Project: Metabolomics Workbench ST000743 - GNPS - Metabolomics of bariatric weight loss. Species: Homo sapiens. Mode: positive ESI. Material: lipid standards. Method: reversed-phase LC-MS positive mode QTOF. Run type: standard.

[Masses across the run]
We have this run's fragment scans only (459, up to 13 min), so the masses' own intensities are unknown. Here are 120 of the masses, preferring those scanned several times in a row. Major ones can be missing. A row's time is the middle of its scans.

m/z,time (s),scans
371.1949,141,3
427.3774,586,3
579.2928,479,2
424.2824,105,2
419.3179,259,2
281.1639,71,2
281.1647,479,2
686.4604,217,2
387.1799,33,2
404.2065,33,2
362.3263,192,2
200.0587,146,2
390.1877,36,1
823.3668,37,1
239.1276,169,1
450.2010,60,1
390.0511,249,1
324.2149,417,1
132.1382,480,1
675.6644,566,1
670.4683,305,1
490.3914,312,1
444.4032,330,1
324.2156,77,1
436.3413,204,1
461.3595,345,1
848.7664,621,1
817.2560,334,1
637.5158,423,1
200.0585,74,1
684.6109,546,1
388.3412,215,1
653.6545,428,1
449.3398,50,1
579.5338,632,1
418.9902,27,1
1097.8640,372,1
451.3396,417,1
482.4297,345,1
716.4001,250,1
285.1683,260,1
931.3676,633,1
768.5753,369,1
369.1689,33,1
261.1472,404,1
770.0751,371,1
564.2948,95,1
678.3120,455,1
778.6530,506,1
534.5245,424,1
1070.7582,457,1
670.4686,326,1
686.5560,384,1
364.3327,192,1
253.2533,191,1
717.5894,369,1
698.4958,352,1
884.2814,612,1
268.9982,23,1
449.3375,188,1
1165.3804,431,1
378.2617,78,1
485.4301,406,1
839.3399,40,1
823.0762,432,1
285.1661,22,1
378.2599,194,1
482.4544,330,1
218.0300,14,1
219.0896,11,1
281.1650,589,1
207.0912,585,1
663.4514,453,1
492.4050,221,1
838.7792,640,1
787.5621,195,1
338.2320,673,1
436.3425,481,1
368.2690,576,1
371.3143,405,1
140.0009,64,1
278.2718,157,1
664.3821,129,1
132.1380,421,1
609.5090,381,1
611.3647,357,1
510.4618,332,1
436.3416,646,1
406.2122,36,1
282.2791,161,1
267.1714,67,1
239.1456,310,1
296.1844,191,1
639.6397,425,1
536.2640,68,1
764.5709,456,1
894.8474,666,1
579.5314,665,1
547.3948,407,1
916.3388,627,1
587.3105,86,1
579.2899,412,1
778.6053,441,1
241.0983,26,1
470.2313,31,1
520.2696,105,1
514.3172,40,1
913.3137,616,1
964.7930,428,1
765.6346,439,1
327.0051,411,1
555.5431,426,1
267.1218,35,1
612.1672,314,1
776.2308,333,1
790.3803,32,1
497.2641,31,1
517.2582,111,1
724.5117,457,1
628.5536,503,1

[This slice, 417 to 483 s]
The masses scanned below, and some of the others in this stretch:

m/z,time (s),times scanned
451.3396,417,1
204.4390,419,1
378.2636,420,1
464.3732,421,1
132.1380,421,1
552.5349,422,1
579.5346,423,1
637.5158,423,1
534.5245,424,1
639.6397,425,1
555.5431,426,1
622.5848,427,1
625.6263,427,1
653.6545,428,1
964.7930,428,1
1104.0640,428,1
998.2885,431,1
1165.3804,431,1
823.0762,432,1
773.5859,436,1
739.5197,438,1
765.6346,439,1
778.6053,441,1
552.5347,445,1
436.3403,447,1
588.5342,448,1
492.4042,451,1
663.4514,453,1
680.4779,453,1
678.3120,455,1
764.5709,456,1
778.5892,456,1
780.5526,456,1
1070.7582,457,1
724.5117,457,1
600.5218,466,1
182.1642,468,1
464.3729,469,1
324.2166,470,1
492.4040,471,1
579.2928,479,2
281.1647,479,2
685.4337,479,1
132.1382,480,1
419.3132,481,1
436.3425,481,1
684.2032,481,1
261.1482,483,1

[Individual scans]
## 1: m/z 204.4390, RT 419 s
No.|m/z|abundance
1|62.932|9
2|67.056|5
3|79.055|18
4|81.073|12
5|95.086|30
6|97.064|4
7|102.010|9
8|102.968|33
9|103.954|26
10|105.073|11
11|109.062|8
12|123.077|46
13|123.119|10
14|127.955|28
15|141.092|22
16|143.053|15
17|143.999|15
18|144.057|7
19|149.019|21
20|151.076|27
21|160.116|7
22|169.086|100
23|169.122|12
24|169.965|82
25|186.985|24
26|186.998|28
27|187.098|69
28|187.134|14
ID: Unknown.

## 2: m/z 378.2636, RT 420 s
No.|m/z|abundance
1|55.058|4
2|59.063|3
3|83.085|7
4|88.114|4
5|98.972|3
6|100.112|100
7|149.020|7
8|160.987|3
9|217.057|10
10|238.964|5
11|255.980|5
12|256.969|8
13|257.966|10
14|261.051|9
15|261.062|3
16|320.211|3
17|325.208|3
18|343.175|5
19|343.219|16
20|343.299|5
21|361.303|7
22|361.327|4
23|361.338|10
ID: Low-mass fragments fit 100.112 C6H14N+, 83.085 C6H11+.

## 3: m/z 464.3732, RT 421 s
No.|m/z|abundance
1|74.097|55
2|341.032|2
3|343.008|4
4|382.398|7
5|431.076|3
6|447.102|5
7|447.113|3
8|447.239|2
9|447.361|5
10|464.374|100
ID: Best ion formula, uncertain: C28H50NO4+. Confidence 0.76. Class: Steroids and steroid derivatives.
Assigned peaks:
  74.097: C4H12N+
  464.374: C28H50NO4+ (precursor)

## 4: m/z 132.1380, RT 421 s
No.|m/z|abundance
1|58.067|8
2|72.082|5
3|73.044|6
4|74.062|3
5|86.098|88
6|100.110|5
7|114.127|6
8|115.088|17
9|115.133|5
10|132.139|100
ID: Best ion formula, uncertain: C7H18NO+. This spectrum alone may not be enough to confirm it. Some main peaks are unassigned, so the spectrum may be mixed.

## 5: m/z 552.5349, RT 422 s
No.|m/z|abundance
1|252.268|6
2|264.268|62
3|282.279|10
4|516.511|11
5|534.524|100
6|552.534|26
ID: Cer 18:1;O2/17:0, C35H69NO3, [M+H]+; ceramide by its class-specific fragments. Double-bond positions are not determined.
Assigned peaks:
  252.268: C17H34N+
  264.268: C18H34N+
  282.279: C18H36NO+
  516.511: C35H66NO+ (loss of 2 H2O)
  534.524: C35H68NO2+ (loss of H2O)
  552.534: C35H70NO3+ (precursor)

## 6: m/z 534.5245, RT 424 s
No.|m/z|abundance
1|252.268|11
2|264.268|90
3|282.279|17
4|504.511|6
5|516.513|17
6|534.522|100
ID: Elutes with scan 5, and together they fit one molecule, C35H69NO3, as [M+H]+ there and [M+H-H2O]+ here. So this ion is probably C35H68NO2+.
Assigned peaks:
  252.268: C17H34N+
  264.268: C18H34N+
  282.279: C18H36NO+
  504.511: C34H66NO+ (loss of CH2O)
  516.513: C35H66NO+ (loss of H2O)
  534.522: C35H68NO2+ (precursor)

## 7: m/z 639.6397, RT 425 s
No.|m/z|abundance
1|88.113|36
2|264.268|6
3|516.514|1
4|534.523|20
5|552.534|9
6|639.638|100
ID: Low-mass fragments fit 88.113 C5H14N+. Formula candidates: C40H83N2O3+, score 0.47.

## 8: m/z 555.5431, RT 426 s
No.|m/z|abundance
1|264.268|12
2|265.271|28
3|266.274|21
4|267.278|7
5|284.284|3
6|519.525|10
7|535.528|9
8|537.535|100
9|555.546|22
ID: Losses from the precursor: H2O to 537.535, 2 H2O to 519.525. Formula candidates: C34H71N2O3+, score 0.87. If right, neutral C34H70N2O3, [M+H]+. Assuming C34H71N2O3+: assigned product ions: 537.535 C34H69N2O2+, 519.525 C34H67N2O+, 264.268 C18H34N+.

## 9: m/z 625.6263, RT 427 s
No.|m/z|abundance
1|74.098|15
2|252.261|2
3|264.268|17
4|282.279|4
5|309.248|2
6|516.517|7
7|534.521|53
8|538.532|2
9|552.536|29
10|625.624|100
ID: Formula candidates: C39H81N2O3+, score 0.10.

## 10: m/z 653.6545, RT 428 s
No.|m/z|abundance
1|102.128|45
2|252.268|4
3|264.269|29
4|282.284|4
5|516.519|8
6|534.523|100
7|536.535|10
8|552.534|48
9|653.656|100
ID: Low-mass fragments fit 102.128 C6H16N+. Formula candidates: C41H85N2O3+, score 0.36.

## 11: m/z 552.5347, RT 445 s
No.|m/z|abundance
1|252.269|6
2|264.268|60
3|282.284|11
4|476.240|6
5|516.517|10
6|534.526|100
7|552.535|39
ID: Lipid Cer 18:1;O2/17:0 (C35H69NO3, [M+H]+), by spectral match. Compound class: ceramide.
Assigned peaks:
  252.269: C17H34N+
  264.268: C18H34N+
  534.526: C35H68NO2+ (loss of H2O)
  552.535: C35H70NO3+ (precursor)

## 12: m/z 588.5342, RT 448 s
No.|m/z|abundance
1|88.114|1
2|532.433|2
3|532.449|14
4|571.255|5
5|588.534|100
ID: Ion formula C36H71NNaO3+; adduct and structure open. Another ion of the same compound would help confirm this.

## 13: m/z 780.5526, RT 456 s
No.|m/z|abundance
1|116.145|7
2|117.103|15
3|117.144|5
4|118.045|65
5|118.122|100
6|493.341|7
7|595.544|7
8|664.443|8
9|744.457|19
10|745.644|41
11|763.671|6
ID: A weak lead: PC 36:5, C44H79NO8P, [M]+.

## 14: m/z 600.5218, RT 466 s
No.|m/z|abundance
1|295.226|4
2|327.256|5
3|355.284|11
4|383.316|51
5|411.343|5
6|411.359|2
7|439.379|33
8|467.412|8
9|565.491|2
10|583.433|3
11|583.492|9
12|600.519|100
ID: Lipid: TG 32:0 (C35H66O6, [M+NH4]+). Sum composition; the individual chains are not resolved.
Assigned peaks:
  295.226: C18H31O3+
  355.284: C21H39O4+
  383.316: C23H43O4+
  411.343: C25H47O4+ (loss of C10H23NO2)
  439.379: C27H51O4+ (loss of C8H19NO2)
  583.492: C35H67O6+ (loss of NH3)
  600.519: C35H70NO6+ (precursor)

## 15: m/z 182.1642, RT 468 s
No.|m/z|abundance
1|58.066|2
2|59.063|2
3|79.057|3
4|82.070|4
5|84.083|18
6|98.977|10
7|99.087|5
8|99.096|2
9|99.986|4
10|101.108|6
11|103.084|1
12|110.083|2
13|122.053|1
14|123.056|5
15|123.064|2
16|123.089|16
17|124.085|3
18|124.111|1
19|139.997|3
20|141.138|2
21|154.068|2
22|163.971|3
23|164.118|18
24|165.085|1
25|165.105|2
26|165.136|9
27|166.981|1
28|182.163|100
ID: Best ion formula, uncertain: C10H20N3+. This spectrum alone may not be enough to confirm it.

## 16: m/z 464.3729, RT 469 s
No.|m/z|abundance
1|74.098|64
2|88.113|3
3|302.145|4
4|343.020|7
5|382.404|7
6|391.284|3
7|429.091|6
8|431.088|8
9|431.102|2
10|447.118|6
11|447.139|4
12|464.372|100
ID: Best ion formula, uncertain: C28H50NO4+. A better scan would help confirm this.

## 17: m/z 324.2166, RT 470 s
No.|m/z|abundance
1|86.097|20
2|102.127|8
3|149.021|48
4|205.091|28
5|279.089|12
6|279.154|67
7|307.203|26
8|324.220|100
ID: Best ion formula, uncertain: C18H30NO4+. This spectrum alone may not be enough to confirm it.

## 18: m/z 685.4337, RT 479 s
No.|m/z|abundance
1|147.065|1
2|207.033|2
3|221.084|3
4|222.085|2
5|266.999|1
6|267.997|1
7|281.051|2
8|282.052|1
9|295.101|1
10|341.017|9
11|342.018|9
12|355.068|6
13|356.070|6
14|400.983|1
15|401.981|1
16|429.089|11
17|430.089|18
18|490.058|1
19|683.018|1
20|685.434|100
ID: Likely siloxane background ion. Confidence 0.95.

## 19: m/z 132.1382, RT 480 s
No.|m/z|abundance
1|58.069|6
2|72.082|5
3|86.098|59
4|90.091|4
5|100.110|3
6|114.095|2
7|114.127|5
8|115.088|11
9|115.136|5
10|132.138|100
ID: Best ion formula, uncertain: C7H18NO+. This spectrum alone may not be enough to confirm it.

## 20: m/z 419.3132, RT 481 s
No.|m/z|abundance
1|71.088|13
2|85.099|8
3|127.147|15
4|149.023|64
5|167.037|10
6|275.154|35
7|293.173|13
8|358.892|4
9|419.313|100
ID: Tentatively Diisononyl phthalate, CC(C)CCCCCCOC(=O)c1ccccc1C(=O)OCCCCCCC(C)C or a related isomer (C26H42O4, [M+H]+). Confidence 0.69. Class: Benzene and substituted derivatives. A better scan would help confirm this.
Assigned peaks:
  127.147: C9H19+
  149.023: C8H5O3+
  293.173: C17H25O4+ (loss of C9H18)
  419.313: C26H43O4+ (precursor)

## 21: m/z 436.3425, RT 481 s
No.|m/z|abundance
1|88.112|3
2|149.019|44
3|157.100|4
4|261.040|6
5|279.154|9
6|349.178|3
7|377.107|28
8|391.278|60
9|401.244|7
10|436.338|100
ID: Ion formula C26H46NO4+; adduct and structure open. A better scan would help confirm this.

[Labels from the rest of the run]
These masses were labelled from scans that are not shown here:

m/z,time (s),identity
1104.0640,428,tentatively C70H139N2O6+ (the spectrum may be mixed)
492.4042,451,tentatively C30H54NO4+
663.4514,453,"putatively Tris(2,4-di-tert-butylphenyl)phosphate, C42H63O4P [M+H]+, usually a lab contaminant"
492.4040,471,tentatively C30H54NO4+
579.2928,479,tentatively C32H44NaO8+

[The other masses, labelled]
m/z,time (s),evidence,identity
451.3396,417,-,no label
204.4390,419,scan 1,no label
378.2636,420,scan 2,no label
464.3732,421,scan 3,tentatively C28H50NO4+
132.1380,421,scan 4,tentatively C7H18NO+ (the spectrum may be mixed)
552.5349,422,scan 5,"Cer 18:1;O2/17:0, C35H69NO3 [M+H]+"
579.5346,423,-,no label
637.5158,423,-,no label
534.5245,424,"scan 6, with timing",probably [M+H-H2O]+ of the molecule that gives 552.5349 (Cer 18:1;O2/17:0)
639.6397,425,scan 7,no label
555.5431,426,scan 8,no label
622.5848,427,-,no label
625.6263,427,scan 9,no label
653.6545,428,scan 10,no label
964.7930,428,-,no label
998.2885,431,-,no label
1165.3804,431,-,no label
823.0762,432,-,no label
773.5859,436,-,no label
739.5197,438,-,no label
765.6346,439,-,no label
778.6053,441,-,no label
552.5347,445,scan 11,"putatively Cer 18:1;O2/17:0, C35H69NO3 [M+H]+"
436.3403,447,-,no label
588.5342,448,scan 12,probably C36H71NNaO3+
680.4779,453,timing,"probably [M+NH4]+ of the molecule that gives 663.4514 (putatively Tris(2,4-di-tert-butylphenyl)phosphate), usually a lab contaminant"
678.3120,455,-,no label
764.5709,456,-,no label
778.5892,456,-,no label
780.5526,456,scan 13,"tentatively PC 36:5, C44H79NO8P [M]+"
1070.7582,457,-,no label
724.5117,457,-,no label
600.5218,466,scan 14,"TG 32:0, C35H66O6 [M+NH4]+"
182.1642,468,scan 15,tentatively C10H20N3+
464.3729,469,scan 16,tentatively C28H50NO4+
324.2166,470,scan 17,tentatively C18H30NO4+
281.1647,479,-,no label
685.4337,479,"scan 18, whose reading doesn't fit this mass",no label
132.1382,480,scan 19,tentatively C7H18NO+
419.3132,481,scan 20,"tentatively Diisononyl phthalate or an isomer, C26H42O4 [M+H]+, usually a lab contaminant"
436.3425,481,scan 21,probably C26H46NO4+
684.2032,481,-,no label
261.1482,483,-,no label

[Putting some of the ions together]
- At 422 s, 2 masses probably come from one molecule, Cer 18:1;O2/17:0 (C35H69NO3): 552.5349 [M+H]+ and 534.5245 [M+H-H2O]+.
- At 453 s, 2 masses probably come from one molecule, putatively Tris(2,4-di-tert-butylphenyl)phosphate (C42H63O4P), usually a lab contaminant: 663.4514 [M+H]+ and 680.4779 [M+NH4]+.